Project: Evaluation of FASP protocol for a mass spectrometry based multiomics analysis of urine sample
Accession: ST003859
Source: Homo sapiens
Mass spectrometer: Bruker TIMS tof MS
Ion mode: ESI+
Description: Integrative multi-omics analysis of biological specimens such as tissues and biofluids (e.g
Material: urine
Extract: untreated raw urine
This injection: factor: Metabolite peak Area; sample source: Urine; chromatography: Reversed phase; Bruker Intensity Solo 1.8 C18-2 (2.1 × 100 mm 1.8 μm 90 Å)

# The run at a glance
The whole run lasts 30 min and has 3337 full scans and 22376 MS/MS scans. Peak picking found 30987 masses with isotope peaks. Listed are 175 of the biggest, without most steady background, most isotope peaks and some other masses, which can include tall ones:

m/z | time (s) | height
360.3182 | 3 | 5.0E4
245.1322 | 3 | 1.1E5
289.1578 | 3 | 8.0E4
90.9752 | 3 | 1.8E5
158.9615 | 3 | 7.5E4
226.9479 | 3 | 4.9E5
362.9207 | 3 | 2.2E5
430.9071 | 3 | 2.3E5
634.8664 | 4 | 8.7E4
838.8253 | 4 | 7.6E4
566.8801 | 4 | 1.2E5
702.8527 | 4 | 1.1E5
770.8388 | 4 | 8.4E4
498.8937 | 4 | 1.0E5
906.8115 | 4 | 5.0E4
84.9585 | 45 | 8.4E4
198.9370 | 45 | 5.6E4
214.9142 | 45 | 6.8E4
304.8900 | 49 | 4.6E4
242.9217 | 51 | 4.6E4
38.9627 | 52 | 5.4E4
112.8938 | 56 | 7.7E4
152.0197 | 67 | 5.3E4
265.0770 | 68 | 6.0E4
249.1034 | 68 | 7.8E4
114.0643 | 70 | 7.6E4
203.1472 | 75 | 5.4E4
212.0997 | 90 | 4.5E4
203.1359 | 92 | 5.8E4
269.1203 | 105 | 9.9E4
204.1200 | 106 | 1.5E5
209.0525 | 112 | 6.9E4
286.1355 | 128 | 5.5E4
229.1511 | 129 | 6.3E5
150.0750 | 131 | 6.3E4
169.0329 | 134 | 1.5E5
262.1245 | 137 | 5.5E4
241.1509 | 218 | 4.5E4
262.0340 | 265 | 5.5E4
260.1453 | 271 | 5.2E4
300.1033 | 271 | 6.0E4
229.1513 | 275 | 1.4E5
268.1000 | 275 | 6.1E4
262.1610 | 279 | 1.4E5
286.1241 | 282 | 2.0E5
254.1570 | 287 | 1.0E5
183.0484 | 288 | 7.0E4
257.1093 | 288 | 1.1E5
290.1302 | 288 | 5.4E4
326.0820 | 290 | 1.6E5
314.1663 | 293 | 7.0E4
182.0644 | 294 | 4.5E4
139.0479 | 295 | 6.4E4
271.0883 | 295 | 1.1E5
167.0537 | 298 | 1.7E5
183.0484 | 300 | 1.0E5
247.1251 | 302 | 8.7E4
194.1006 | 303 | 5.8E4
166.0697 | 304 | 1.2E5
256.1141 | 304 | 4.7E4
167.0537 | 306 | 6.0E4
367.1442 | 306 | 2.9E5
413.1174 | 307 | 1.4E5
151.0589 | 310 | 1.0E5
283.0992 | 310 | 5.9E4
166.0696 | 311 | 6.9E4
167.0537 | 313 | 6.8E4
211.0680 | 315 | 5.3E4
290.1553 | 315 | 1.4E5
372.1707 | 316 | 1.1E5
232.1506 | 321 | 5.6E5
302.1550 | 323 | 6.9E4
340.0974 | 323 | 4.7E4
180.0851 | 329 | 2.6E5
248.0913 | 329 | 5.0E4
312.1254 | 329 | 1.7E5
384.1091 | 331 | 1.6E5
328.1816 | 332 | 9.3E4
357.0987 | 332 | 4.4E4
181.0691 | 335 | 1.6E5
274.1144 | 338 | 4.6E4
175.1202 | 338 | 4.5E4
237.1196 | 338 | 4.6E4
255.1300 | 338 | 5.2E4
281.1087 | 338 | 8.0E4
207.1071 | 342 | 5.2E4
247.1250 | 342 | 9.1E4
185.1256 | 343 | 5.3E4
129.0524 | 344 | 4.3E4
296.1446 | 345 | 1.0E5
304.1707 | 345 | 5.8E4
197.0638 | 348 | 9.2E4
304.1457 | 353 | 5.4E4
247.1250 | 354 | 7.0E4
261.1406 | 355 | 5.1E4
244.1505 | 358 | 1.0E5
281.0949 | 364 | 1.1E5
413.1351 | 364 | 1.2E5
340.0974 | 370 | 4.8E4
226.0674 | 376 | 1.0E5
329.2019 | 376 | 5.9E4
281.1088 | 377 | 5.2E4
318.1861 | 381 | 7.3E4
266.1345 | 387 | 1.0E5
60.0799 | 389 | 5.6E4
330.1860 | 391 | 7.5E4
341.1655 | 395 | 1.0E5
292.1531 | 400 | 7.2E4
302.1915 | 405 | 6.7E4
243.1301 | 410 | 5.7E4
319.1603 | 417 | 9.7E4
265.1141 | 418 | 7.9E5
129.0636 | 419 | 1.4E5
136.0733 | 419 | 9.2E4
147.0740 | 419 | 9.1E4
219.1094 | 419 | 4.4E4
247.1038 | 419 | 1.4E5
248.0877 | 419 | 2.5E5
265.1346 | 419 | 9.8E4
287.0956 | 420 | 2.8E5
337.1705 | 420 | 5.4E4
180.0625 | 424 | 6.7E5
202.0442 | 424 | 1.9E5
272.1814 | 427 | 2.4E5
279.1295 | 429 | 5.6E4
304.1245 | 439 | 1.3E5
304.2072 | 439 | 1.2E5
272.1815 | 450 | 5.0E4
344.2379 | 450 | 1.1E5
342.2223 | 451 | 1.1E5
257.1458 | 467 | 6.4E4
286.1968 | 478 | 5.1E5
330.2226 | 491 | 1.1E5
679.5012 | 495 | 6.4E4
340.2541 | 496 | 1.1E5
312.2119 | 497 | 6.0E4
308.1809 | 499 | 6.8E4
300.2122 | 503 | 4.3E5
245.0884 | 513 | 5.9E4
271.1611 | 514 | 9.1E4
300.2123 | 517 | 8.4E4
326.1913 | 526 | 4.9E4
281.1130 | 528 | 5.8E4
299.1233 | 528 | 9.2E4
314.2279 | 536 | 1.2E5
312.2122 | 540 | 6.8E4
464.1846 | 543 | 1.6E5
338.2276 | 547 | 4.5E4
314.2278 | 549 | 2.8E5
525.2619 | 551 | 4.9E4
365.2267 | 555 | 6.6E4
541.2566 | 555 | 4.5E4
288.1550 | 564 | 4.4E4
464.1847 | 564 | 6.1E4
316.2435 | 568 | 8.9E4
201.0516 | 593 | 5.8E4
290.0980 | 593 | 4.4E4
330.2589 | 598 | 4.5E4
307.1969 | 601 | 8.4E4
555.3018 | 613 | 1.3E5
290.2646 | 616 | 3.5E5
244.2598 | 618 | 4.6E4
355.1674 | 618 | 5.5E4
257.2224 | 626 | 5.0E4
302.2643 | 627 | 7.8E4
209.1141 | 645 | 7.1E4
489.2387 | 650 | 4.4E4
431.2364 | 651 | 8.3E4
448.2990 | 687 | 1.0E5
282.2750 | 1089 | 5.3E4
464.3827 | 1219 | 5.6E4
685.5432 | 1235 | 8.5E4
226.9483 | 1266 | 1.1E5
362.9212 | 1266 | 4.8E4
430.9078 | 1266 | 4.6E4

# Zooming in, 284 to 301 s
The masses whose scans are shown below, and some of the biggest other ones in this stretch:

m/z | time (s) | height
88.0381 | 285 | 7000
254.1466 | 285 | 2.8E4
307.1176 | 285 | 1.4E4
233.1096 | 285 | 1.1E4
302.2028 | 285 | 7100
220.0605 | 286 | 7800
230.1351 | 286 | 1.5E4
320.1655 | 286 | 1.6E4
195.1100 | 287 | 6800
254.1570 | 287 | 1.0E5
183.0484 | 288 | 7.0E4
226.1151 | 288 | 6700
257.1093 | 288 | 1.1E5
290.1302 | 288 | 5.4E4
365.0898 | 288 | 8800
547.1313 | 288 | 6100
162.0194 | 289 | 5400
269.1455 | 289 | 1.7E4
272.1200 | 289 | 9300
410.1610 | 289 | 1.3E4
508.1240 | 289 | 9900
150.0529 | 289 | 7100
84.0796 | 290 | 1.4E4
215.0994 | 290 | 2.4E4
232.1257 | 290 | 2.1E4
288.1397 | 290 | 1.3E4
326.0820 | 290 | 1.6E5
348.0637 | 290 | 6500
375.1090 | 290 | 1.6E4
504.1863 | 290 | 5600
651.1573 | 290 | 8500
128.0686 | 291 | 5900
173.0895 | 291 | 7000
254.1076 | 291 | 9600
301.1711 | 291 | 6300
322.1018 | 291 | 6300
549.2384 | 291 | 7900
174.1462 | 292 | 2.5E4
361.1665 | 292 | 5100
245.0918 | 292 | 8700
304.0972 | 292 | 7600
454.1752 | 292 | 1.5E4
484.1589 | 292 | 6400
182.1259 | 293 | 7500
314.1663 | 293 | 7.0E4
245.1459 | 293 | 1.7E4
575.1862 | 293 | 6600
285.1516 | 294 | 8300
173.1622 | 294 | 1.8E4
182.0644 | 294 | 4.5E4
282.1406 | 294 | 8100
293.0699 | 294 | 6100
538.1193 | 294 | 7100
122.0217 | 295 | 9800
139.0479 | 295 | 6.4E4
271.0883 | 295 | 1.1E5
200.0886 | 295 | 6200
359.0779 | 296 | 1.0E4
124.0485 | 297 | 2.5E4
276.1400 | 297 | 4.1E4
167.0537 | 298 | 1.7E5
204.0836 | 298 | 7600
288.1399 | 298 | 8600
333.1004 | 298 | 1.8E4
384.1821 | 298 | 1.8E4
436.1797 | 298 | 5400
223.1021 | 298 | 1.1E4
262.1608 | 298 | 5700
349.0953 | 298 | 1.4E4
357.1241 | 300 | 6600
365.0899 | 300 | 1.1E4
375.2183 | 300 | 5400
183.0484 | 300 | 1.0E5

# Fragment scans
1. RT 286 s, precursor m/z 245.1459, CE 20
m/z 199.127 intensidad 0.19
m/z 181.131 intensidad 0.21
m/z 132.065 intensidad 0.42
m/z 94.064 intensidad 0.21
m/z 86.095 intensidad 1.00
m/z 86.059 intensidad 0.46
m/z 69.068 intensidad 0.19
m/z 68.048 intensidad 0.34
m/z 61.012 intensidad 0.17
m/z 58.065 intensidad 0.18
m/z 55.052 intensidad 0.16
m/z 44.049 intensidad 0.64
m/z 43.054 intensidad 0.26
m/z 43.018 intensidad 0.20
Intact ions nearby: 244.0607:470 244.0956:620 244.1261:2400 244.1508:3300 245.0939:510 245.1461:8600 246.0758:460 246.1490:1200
Likely formula C11H20N2O4 ([M+H]+, ion C11H21N2O4+). Likely class: Carboxylic acids and derivatives. A better scan would help confirm this.
Assigned peaks:
  43.018 C2H3O+
  43.054 C3H7+
  44.049 C2H6N+
  58.065 C3H8N+
  68.048 C4H6N+
  69.068 C5H9+
  86.059 C4H8NO+
  86.095 C5H12N+
  94.064 C6H8N+
  132.065 C5H10NO3+
  181.131 C10H17N2O+
Candidates for C11H20N2O4 [M+H]+, with the chance of each:
  CC(C)CC(N)C(=O)N1CC(O)CC1C(=O)O, p=0.22
  isoleucyl-hydroxyproline, CCC(C)C(N)C(=O)N1CC(O)CC1C(=O)O, p=0.14
  not listed, p=0.64

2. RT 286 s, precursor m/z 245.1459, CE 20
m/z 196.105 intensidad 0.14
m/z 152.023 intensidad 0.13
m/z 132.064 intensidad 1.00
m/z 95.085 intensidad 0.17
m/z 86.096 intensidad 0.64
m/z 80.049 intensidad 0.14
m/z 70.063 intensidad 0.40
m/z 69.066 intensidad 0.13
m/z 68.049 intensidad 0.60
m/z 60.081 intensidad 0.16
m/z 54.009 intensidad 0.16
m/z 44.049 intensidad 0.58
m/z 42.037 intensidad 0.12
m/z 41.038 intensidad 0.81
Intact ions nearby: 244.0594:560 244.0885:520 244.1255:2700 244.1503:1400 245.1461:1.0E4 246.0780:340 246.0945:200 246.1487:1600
Likely formula C11H20N2O4 ([M+H]+, ion C11H21N2O4+). Likely class: Carboxylic acids and derivatives. A better scan would help confirm this.
Assigned peaks:
  41.038 C3H5+
  44.049 C2H6N+
  60.081 C3H10N+
  68.049 C4H6N+
  70.063 C4H8N+
  80.049 C5H6N+
  86.096 C5H12N+
  95.085 C7H11+
  132.064 C5H10NO3+
Candidates for C11H20N2O4 [M+H]+, with the chance of each:
  CC(C)CC(N)C(=O)N1CC(O)CC1C(=O)O, p=0.20
  isoleucyl-hydroxyproline, CCC(C)C(N)C(=O)N1CC(O)CC1C(=O)O, p=0.12
  not listed, p=0.68

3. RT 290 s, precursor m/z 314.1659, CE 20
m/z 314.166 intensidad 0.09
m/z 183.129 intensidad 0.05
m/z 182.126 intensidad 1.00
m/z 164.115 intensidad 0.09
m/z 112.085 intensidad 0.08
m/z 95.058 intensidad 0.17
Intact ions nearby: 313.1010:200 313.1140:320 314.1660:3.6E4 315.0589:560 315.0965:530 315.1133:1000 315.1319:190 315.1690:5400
Likely formula C14H23N3O5 ([M+H]+, ion C14H24N3O5+).

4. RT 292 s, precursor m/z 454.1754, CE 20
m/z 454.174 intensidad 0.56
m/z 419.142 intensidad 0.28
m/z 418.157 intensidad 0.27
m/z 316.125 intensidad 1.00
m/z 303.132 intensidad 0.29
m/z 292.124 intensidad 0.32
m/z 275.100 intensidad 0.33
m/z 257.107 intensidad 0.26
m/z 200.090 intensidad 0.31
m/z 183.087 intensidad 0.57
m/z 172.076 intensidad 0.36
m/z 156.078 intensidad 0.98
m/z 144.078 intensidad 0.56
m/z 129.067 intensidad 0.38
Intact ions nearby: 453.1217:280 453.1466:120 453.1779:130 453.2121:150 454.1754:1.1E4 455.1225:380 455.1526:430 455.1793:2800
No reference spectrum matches. Formula candidates: C24H28N3O4S+, score 0.47; C20H28N3O9+, score 0.12. Neutral losses: H2O + NH3 to 419.142, 2 H2O to 418.157, C6H10O5 to 292.124.

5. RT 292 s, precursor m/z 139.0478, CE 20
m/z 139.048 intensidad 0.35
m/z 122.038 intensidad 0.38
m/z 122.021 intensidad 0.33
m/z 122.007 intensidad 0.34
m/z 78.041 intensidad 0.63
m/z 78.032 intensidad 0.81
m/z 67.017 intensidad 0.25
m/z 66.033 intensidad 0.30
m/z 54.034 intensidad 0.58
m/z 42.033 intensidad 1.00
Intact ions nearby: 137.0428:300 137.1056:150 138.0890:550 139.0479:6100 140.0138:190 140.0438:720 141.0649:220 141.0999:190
Ion formula probably C6H7N2O2+. A better scan would help confirm this.
Assigned peaks:
  42.033 C2H4N+
  54.034 C3H4N+
  66.033 C4H4N+
  67.017 C4H3O+
  78.032 C5H4N+
  139.048 precursor
Candidates for C6H6N2O2 [M+H]+, with the chance of each:
  6-aminonicotinic acid, Nc1ccc(C(=O)O)cn1, p=0.14
  not listed, p=0.86

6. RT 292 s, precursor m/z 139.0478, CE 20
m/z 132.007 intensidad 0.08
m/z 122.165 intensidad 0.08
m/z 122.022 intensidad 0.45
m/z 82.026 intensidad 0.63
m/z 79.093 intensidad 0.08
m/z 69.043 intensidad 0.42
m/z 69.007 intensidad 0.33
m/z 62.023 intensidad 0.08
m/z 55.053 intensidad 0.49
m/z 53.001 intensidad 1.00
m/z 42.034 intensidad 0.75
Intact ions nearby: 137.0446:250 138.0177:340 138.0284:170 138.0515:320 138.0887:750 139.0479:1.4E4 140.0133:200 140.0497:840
Likely formula C6H6N2O2 ([M+H]+, ion C6H7N2O2+). A better scan would help confirm this.
Assigned peaks:
  42.034 C2H4N+
  53.001 C3HO+
  55.053 C4H7+
  62.023 CH4NO2+
  69.007 C2HN2O+
  69.043 C3H5N2+
  122.022 C6H4NO2+
Candidates for C6H6N2O2 [M+H]+, with the chance of each:
  6-aminonicotinic acid, Nc1ccc(C(=O)O)cn1, p=0.37
  2-aminonicotinic acid, Nc1ncccc1C(=O)O, p=0.21
  not listed, p=0.42

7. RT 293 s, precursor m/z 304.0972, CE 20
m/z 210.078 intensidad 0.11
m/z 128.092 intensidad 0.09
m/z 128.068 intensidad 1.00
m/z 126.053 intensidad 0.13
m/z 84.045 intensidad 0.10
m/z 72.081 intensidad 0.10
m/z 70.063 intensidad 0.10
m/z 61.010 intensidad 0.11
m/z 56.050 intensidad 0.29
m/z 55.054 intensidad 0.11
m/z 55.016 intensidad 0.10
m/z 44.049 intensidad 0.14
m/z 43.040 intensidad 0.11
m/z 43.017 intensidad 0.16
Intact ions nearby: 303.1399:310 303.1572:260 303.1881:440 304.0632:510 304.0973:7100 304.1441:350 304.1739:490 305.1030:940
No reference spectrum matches. No confident formula. Neutral losses: C6H8O6 to 128.068. Small ions: 84.045 C4H6NO+, 72.081 C4H10N+, 56.050 C3H6N+, 55.054 C4H7+, 55.016 C3H3O+, 44.049 C2H6N+, 43.017 C2H3O+.

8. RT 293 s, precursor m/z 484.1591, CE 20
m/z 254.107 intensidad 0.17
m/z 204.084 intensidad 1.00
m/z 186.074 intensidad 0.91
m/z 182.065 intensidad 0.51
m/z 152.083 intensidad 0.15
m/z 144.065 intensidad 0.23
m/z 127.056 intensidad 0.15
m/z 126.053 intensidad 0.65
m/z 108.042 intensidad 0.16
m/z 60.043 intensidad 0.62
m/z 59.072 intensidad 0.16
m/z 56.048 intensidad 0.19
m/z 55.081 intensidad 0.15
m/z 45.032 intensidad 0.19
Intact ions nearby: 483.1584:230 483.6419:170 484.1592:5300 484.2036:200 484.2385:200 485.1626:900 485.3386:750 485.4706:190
Ion formula probably C18H30NO14+. A better scan would help confirm this.
Assigned peaks:
  45.032 C2H5O+
  56.048 C3H6N+
  60.043 C2H6NO+
  126.053 C6H8NO2+
  144.065 C6H10NO3+
  182.065 C5H12NO6+
  186.074 C8H12NO4+
  204.084 C8H14NO5+

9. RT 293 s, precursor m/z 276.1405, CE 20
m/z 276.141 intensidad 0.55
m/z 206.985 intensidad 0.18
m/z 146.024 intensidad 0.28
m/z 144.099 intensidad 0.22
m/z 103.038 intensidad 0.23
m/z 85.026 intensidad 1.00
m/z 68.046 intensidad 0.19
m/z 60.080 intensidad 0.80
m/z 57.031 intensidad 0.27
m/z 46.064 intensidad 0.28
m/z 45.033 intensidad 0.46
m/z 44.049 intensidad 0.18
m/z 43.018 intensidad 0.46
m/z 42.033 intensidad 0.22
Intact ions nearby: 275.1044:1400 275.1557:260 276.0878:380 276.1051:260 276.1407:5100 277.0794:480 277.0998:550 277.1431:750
Ion formula probably C12H22NO6+. Likely class: Fatty Acyls.
Assigned peaks:
  42.033 C2H4N+
  43.018 C2H3O+
  44.049 C2H6N+
  45.033 C2H5O+
  46.064 C2H8N+
  57.031 C3H5O+
  60.080 C3H10N+
  85.026 C4H5O2+
  103.038 C4H7O3+
  276.141 precursor

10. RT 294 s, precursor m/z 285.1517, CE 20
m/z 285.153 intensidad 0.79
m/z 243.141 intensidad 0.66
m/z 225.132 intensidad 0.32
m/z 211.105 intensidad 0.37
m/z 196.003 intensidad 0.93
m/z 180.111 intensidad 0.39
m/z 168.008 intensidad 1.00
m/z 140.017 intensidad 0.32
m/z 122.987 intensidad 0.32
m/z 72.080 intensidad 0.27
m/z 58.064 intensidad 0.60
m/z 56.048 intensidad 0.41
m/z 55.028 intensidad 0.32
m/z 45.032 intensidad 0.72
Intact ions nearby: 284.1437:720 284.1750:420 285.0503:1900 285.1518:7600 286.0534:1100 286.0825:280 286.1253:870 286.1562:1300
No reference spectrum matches. No confident formula. Neutral losses: C2H2O to 243.141, C2H4O2 to 225.132. Small ions: 72.080 C4H10N+, 58.064 C3H8N+, 56.048 C3H6N+, 55.028 C2H3N2+, 45.032 C2H5O+.

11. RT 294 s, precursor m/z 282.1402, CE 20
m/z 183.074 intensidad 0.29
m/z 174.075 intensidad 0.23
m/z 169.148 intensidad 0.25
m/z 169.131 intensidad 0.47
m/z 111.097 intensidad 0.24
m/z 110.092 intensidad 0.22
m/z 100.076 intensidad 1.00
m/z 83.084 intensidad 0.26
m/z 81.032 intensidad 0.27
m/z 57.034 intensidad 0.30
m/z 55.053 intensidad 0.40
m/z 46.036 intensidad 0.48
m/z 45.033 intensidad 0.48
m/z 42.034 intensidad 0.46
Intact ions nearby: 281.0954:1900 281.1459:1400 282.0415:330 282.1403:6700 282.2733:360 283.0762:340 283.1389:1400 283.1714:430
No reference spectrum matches. No confident formula. Small ions: 83.084 C6H11+, 57.034 C3H5O+, 55.053 C4H7+, 45.033 C2H5O+, 42.034 C2H4N+.

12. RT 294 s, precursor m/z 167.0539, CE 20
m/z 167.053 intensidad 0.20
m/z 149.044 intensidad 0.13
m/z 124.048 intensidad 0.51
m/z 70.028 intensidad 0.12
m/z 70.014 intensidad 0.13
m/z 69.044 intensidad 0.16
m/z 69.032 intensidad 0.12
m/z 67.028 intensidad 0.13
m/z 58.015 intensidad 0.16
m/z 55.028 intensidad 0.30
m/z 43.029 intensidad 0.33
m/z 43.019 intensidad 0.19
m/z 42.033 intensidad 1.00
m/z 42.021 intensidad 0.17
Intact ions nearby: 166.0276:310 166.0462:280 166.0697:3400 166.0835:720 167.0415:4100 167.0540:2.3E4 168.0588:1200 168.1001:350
Ion formula C6H7N4O2+; adduct and structure open. A better scan would help confirm this.
Assigned peaks:
  42.033 C2H4N+
  43.019 C2H3O+
  55.028 C2H3N2+
  67.028 C3H3N2+
  69.032 C4H5O+
  69.044 C3H5N2+
  70.028 C3H4NO+
  149.044 C6H5N4O+
Candidates for C6H6N4O2 [M+H]+, with the chance of each:
  7-methylxanthine, Cn1cnc2nc(O)nc(O)c21, p=0.19
  1-methyl-7,9-dihydropurine-6,8-dione, Cn1cnc2[nH]c(=O)[nH]c2c1=O, p=0.04
  not listed, p=0.77

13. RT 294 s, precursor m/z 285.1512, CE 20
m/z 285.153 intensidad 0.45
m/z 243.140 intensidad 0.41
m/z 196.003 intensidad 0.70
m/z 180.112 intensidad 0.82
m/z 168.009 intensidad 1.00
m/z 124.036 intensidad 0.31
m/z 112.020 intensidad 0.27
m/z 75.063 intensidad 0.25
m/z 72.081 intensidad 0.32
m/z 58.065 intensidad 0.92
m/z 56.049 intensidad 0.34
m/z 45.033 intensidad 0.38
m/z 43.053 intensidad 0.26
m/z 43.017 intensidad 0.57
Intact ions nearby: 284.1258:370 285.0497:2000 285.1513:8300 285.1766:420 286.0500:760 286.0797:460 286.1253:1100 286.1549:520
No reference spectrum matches. No confident formula. Neutral losses: C2H2O to 243.140. Small ions: 72.081 C4H10N+, 58.065 C3H8N+, 56.049 C3H6N+, 45.033 C2H5O+, 43.053 C3H7+, 43.017 C2H3O+.

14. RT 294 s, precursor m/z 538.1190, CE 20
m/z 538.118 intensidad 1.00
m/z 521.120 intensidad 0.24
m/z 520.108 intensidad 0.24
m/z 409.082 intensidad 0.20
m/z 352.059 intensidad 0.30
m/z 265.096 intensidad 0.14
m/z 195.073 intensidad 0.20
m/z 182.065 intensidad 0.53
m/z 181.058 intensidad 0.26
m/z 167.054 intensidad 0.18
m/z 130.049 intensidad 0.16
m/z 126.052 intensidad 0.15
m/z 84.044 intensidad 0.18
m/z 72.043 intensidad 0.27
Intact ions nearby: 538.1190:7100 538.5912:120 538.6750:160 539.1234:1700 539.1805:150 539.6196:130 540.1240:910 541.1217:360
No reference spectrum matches. Formula candidates: C23H24NO14+, score 0.61; C27H21N3NaO8+, score 0.10. Assuming C23H24NO14+: fragments: 520.108 C23H22NO13+, 182.065 C5H12NO6+, 167.054 C5H11O6+, 130.049 C5H8NO3+, 84.044 C4H6NO+, 72.043 C3H6NO+. Neutral losses: H2O to 520.108, C5H7NO3 to 409.082.

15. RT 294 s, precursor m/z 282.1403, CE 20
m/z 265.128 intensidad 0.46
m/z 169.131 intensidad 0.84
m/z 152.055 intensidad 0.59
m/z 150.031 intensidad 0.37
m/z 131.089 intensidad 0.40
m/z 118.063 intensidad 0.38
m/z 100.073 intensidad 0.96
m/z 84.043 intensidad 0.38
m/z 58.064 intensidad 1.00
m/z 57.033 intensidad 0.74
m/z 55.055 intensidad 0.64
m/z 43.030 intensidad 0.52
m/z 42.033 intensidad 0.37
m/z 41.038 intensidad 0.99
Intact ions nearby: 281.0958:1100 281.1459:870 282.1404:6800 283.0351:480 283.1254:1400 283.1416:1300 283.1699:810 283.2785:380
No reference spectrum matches. No confident formula. Small ions: 58.064 C3H8N+, 57.033 C3H5O+, 55.055 C4H7+, 42.033 C2H4N+, 41.038 C3H5+.

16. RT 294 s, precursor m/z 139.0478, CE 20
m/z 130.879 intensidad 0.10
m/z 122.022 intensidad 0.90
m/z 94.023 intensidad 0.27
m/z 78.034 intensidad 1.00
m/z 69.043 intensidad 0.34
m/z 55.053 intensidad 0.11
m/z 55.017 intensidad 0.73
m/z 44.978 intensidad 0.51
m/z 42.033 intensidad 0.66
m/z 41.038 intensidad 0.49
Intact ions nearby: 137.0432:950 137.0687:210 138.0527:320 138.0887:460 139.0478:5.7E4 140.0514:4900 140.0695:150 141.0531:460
Ion formula probably C6H7N2O2+. A better scan would help confirm this.
Assigned peaks:
  41.038 C3H5+
  42.033 C2H4N+
  55.017 C3H3O+
  55.053 C4H7+
  69.043 C3H5N2+
  78.034 C5H4N+
  122.022 C6H4NO2+

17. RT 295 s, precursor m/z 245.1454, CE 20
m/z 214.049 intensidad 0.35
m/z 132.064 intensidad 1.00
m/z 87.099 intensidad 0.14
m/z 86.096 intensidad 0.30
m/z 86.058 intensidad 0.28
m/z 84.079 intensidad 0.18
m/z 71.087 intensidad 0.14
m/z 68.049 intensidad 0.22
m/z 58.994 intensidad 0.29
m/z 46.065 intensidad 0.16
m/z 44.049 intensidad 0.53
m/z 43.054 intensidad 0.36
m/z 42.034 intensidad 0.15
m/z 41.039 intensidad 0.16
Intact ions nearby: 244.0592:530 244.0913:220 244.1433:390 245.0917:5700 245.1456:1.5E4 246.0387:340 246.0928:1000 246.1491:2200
Ion formula probably C11H21N2O4+. Likely class: Carboxylic acids and derivatives. A better scan would help confirm this.
Assigned peaks:
  41.039 C3H5+
  42.034 C2H4N+
  43.054 C3H7+
  44.049 C2H6N+
  46.065 C2H8N+
  68.049 C4H6N+
  84.079 C5H10N+
  86.058 C4H8NO+
  86.096 C5H12N+
  132.064 C5H10NO3+
Candidates for C11H20N2O4 [M+H]+, with the chance of each:
  CC(C)CC(N)C(=O)N1CC(O)CC1C(=O)O, p=0.15
  isoleucyl-hydroxyproline, CCC(C)C(N)C(=O)N1CC(O)CC1C(=O)O, p=0.12
  not listed, p=0.73

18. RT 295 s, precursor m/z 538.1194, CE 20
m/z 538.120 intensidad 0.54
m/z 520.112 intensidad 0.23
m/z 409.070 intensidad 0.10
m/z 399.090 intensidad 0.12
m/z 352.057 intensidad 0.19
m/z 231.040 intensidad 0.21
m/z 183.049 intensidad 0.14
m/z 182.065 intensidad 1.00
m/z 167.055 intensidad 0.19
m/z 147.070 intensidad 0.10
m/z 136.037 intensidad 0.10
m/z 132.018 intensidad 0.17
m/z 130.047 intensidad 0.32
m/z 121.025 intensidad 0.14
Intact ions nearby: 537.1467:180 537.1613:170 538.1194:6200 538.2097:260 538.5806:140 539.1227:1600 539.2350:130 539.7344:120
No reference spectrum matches. No confident formula. Neutral losses: H2O to 520.112.

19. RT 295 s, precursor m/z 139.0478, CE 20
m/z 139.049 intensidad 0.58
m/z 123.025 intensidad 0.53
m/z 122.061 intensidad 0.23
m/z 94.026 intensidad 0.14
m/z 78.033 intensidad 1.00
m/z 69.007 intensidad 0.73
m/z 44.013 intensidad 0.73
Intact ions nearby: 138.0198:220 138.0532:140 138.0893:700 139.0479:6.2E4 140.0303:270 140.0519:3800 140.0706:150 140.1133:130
Likely formula C6H6N2O2 ([M+H]+, ion C6H7N2O2+). A better scan would help confirm this.
Assigned peaks:
  44.013 CH2NO+
  69.007 C2HN2O+
  78.033 C5H4N+
  139.049 precursor
Candidates for C6H6N2O2 [M+H]+, with the chance of each:
  6-aminonicotinic acid, Nc1ccc(C(=O)O)cn1, p=0.14
  not listed, p=0.86

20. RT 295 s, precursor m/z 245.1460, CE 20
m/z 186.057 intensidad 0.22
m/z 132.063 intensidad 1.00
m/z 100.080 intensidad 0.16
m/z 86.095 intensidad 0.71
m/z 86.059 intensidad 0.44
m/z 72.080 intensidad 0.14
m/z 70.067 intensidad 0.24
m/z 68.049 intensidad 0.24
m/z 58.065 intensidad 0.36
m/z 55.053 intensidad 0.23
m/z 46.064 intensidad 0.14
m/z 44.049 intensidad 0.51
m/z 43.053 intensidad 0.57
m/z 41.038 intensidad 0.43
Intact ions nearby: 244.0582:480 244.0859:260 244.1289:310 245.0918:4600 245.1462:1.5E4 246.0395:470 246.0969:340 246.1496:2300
Ion formula probably C11H21N2O4+. A better scan would help confirm this.
Assigned peaks:
  41.038 C3H5+
  43.053 C3H7+
  44.049 C2H6N+
  46.064 C2H8N+
  55.053 C4H7+
  58.065 C3H8N+
  68.049 C4H6N+
  72.080 C4H10N+
  86.059 C4H8NO+
  86.095 C5H12N+
  132.063 C5H10NO3+
Candidates for C11H20N2O4 [M+H]+, with the chance of each:
  CC(C)CC(N)C(=O)N1CC(O)CC1C(=O)O, p=0.09
  isoleucyl-hydroxyproline, CCC(C)C(N)C(=O)N1CC(O)CC1C(=O)O, p=0.09
  not listed, p=0.82

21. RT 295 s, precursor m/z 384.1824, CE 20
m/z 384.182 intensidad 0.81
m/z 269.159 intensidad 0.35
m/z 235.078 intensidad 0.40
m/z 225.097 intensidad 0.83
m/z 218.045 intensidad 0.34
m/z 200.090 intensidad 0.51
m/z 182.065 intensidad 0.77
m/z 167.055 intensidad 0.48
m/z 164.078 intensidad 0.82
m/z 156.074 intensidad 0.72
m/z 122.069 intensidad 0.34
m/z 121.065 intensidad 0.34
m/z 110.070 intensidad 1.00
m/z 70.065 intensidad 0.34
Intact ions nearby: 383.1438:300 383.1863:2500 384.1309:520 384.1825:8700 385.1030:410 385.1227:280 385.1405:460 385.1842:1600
Ion formula probably C16H26N5O6+. A better scan would help confirm this.
Assigned peaks:
  70.065 C4H8N+
  110.070 C5H8N3+
  121.065 C8H9O+
  122.069 C6H8N3+
  156.074 C6H10N3O2+
  225.097 C9H13N4O3+
  269.159 C12H21N4O3+
  384.182 precursor

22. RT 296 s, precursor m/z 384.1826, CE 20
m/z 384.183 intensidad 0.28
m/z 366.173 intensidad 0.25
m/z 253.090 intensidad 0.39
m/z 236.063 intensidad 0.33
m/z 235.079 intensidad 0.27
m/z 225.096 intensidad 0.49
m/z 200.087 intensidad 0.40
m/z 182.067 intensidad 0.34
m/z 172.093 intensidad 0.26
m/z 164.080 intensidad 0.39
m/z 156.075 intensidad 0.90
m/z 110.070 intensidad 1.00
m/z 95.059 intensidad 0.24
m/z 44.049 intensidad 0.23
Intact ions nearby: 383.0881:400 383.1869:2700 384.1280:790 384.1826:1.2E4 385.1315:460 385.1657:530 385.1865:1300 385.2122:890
Ion formula probably C16H26N5O6+. A better scan would help confirm this.
Assigned peaks:
  44.049 C2H6N+
  95.059 C5H7N2+
  110.070 C5H8N3+
  156.075 C6H10N3O2+
  164.080 C8H10N3O+
  200.087 C4H14N3O6+
  225.096 C9H13N4O3+
  253.090 C10H13N4O4+
  366.173 C16H24N5O5+
  384.183 precursor

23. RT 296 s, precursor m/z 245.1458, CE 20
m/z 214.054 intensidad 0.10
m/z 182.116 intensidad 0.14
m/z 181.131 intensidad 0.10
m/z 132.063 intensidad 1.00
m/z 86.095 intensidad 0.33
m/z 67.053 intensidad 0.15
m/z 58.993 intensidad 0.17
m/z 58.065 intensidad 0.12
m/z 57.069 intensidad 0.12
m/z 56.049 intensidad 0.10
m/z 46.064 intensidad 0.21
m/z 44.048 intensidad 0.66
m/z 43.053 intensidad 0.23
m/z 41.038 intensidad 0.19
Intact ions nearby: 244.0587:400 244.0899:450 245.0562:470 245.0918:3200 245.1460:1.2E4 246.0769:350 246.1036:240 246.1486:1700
Ion formula probably C11H21N2O4+. A better scan would help confirm this.
Assigned peaks:
  41.038 C3H5+
  43.053 C3H7+
  44.048 C2H6N+
  46.064 C2H8N+
  56.049 C3H6N+
  57.069 C4H9+
  58.065 C3H8N+
  67.053 C5H7+
  86.095 C5H12N+
  132.063 C5H10NO3+
  181.131 C10H17N2O+
  182.116 C10H16NO2+
Candidates for C11H20N2O4 [M+H]+, with the chance of each:
  CC(C)CC(N)C(=O)N1CC(O)CC1C(=O)O, p=0.09
  isoleucyl-hydroxyproline, CCC(C)C(N)C(=O)N1CC(O)CC1C(=O)O, p=0.09
  not listed, p=0.82

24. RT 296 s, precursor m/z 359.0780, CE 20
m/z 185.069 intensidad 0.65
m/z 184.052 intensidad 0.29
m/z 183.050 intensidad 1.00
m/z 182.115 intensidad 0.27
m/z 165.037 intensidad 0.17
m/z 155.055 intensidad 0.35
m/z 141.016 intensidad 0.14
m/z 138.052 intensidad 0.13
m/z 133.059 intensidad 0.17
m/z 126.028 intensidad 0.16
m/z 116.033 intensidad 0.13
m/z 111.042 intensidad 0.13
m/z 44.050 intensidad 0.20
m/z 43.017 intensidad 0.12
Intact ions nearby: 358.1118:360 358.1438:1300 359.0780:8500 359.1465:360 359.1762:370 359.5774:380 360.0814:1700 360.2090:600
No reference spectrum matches. Formula candidates: C16H15N4O4S+, score 0.21. Neutral losses: C6H8O6 to 183.050. Small ions: 116.033 C4H6NO3+, 44.050 C2H6N+, 43.017 C2H3O+.

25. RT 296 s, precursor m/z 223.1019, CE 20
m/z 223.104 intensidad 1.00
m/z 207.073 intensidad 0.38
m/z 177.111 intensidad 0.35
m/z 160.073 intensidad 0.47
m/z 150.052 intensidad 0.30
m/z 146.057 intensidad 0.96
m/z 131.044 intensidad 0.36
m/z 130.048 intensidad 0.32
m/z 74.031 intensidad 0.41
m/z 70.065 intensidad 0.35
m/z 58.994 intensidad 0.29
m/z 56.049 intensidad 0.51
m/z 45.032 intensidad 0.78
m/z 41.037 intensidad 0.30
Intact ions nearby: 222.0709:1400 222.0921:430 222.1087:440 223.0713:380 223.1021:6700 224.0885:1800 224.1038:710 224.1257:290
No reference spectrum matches. Formula candidates: C9H16N2NaO3+, score 0.10. Small ions: 70.065 C4H8N+, 56.049 C3H6N+, 45.032 C2H5O+, 41.037 C3H5+. Commonly read as 70.065 (proline immonium), though other structures fit.

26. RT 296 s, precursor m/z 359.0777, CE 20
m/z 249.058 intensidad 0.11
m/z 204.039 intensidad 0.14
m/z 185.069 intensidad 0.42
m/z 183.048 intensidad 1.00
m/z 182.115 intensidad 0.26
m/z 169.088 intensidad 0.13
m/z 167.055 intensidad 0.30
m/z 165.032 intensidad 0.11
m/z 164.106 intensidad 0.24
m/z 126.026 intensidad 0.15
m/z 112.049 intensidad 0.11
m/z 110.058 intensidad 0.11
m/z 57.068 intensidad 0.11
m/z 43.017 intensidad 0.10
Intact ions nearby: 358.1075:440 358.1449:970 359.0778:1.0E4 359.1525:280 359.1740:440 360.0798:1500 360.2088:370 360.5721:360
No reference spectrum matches. Formula candidates: C12H15N4O9+, score 0.10. Neutral losses: C6H8O6 to 183.048. Small ions: 43.017 C2H3O+.

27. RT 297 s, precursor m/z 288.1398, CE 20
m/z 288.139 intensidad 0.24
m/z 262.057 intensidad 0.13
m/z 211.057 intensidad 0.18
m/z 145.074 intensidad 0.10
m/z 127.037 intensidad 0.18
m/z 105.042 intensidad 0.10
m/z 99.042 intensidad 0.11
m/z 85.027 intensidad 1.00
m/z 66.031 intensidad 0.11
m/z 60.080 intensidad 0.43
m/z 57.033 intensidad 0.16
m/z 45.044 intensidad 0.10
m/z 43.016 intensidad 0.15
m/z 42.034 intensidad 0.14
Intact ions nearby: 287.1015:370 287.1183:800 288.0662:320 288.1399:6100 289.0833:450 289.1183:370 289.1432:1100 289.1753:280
Ion formula probably C13H22NO6+. A better scan would help confirm this.
Assigned peaks:
  42.034 C2H4N+
  43.016 C2H3O+
  57.033 C3H5O+
  60.080 C3H10N+
  85.027 C4H5O2+
  99.042 C5H7O2+
  127.037 C6H7O3+
  211.057 C10H11O5+
  288.139 precursor

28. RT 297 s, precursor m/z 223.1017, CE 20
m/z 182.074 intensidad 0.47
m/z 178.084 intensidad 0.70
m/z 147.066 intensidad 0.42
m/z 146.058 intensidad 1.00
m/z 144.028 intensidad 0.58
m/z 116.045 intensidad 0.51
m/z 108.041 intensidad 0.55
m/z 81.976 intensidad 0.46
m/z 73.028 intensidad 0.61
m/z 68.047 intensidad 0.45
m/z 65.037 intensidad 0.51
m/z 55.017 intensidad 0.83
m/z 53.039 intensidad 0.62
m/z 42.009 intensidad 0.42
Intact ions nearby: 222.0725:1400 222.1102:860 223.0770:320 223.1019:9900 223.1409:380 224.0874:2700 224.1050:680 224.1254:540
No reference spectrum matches. No confident formula. Small ions: 73.028 C3H5O2+, 53.039 C4H5+.

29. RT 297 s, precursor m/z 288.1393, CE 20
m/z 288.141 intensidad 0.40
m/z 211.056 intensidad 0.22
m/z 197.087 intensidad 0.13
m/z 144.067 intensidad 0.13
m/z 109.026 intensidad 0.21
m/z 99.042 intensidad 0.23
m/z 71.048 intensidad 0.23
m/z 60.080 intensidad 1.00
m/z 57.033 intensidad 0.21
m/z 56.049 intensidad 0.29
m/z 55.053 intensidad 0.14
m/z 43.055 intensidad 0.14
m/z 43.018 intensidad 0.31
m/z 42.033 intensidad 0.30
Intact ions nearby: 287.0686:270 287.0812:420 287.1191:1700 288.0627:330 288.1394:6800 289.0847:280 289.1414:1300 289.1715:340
Ion formula probably C13H22NO6+. A better scan would help confirm this.
Assigned peaks:
  42.033 C2H4N+
  43.018 C2H3O+
  43.055 C3H7+
  55.053 C4H7+
  56.049 C3H6N+
  57.033 C3H5O+
  60.080 C3H10N+
  71.048 C4H7O+
  99.042 C5H7O2+
  144.067 C6H10NO3+
  288.141 precursor

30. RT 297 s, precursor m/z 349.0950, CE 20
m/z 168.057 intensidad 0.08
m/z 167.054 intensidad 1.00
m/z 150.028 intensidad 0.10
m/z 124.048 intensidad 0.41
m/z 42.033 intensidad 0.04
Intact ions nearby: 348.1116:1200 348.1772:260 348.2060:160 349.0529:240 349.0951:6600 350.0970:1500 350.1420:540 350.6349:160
Likely siloxane background ion.

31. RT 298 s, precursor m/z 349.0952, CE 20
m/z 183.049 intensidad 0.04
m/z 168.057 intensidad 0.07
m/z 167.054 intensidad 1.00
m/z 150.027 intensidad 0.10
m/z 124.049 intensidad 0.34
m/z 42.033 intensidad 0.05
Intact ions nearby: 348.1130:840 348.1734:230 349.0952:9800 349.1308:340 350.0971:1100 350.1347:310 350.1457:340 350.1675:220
Likely siloxane background ion.

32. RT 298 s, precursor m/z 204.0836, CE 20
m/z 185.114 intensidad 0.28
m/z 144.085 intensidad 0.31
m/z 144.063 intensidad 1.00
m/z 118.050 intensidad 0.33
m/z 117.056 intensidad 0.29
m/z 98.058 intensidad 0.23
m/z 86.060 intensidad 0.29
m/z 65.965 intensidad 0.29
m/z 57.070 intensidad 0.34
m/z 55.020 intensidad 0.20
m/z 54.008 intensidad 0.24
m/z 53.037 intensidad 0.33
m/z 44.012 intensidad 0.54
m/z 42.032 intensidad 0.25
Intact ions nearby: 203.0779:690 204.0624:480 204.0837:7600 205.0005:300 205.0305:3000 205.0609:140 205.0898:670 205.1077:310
Ion formula probably C8H14NO5+. A better scan would help confirm this.
Assigned peaks:
  42.032 C2H4N+
  44.012 CH2NO+
  53.037 C4H5+
  57.070 C4H9+
  86.060 C4H8NO+
  98.058 C5H8NO+
  118.050 C4H8NO3+
  144.063 C6H10NO3+

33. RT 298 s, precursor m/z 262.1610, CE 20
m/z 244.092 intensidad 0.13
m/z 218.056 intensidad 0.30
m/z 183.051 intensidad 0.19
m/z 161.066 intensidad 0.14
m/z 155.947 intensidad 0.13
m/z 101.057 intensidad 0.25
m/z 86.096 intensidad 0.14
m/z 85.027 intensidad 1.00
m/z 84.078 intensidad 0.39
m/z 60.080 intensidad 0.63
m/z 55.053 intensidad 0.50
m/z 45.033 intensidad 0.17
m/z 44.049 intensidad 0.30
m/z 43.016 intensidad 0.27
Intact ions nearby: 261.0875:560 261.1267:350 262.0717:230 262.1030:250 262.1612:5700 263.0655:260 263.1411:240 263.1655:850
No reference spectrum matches. Formula candidates: C12H24NO5+, score 0.20. Small ions: 86.096 C5H12N+, 60.080 C3H10N+, 55.053 C4H7+, 45.033 C2H5O+, 44.049 C2H6N+, 43.016 C2H3O+.

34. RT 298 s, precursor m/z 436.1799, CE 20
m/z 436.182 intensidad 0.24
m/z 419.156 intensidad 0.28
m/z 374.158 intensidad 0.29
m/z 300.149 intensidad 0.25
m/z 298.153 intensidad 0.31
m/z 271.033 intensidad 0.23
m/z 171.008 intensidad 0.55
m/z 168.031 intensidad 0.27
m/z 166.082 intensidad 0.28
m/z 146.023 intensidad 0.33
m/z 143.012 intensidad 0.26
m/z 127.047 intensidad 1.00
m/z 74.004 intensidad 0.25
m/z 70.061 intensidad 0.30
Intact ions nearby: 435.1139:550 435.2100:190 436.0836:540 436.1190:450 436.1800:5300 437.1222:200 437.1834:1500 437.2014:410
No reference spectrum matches. No confident formula. Neutral losses: NH3 to 419.156.

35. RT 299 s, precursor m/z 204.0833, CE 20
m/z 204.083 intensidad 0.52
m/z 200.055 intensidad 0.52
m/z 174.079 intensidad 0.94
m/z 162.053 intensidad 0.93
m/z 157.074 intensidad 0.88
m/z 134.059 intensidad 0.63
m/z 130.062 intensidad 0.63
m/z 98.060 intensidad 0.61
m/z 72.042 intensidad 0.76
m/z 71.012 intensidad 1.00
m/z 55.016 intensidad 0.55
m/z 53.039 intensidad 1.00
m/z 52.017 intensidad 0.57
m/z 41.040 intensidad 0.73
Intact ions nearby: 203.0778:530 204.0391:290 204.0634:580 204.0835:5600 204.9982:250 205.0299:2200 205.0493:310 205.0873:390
Ion formula probably C8H14NO5+. A better scan would help confirm this.
Assigned peaks:
  41.040 C3H5+
  52.017 C3H2N+
  53.039 C4H5+
  55.016 C3H3O+
  71.012 C3H3O2+
  98.060 C5H8NO+

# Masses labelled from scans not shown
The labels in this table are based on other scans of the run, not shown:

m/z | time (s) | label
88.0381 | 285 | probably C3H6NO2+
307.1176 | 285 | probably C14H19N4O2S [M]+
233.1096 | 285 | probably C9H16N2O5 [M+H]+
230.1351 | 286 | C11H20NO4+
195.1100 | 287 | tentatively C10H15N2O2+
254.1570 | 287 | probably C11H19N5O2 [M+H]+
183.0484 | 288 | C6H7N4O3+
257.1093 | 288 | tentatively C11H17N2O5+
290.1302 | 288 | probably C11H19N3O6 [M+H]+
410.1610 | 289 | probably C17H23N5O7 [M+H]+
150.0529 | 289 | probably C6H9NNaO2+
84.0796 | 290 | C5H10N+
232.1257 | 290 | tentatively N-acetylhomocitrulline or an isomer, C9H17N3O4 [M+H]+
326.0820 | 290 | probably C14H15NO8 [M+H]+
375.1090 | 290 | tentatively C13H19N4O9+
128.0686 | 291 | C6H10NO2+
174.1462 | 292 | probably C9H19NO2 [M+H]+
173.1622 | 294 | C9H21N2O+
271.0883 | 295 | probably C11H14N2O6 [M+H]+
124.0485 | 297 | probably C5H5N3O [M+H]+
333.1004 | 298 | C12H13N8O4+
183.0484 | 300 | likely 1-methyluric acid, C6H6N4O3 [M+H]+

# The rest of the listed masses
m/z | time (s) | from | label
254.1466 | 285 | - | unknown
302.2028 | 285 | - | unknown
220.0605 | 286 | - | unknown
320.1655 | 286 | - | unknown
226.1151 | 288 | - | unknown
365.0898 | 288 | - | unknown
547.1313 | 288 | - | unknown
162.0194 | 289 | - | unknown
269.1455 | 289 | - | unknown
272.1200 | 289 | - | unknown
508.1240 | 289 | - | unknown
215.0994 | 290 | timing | probably [M+H-NH3]+ of the molecule that gives 232.1257 (tentatively N-acetylhomocitrulline or an isomer)
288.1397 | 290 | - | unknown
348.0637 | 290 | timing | probably [M+Na]+ of the molecule that gives 326.0820 (C14H15NO8)
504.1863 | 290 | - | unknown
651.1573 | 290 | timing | probably [2M+H]+ of the molecule that gives 326.0820 (C14H15NO8)
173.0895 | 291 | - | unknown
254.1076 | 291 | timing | probably [M+Na]+ of the molecule that gives 232.1257 (tentatively N-acetylhomocitrulline or an isomer)
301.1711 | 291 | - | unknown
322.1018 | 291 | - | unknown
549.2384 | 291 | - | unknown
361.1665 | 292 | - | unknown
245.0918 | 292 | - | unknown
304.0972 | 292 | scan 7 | unknown
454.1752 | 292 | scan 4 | unknown
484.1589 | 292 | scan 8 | tentatively C18H30NO14+
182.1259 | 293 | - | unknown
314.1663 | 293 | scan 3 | probably C14H23N3O5 [M+H]+
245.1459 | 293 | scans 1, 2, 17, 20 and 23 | probably C11H20N2O4 [M+H]+
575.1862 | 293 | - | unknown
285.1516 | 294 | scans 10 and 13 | unknown
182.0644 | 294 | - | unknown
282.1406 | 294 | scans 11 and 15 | unknown
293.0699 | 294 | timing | probably [M+Na]+ of the molecule that gives 271.0883 (C11H14N2O6)
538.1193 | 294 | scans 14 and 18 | unknown
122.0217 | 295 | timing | probably [M+H-NH3]+ of the molecule that gives 139.0479 (C6H6N2O2)
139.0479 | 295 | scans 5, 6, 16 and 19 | probably C6H6N2O2 [M+H]+
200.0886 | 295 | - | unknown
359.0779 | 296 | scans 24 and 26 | unknown
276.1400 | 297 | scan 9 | tentatively C12H22NO6+
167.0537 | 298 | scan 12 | probably C6H7N4O2+
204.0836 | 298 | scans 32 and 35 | tentatively C8H14NO5+
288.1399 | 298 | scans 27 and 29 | tentatively C13H22NO6+
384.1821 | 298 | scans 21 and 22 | tentatively C16H26N5O6+
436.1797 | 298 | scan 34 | unknown
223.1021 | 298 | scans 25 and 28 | unknown
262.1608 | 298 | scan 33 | unknown
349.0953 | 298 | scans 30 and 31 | probably a siloxane background ion
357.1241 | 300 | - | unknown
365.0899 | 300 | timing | probably [2M+H]+ of the molecule that gives 183.0484 (likely 1-methyluric acid)
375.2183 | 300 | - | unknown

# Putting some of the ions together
- At 290 s, 3 masses probably come from one molecule, tentatively N-acetylhomocitrulline or an isomer (C9H17N3O4): 232.1257 [M+H]+, 254.1076 [M+Na]+ and 215.0994 [M+H-NH3]+.
- At 290 s, 3 masses probably come from one molecule, C14H15NO8: 326.0820 [M+H]+, 348.0637 [M+Na]+ and 651.1573 [2M+H]+.
- At 295 s, 2 masses probably come from one molecule, C6H6N2O2: 139.0479 [M+H]+ and 122.0217 [M+H-NH3]+.
- At 295 s, 2 masses probably come from one molecule, C11H14N2O6: 271.0883 [M+H]+ and 293.0699 [M+Na]+.
- At 300 s, 2 masses probably come from one molecule, likely 1-methyluric acid (C6H6N4O3): 183.0484 [M+H]+ and 365.0899 [2M+H]+.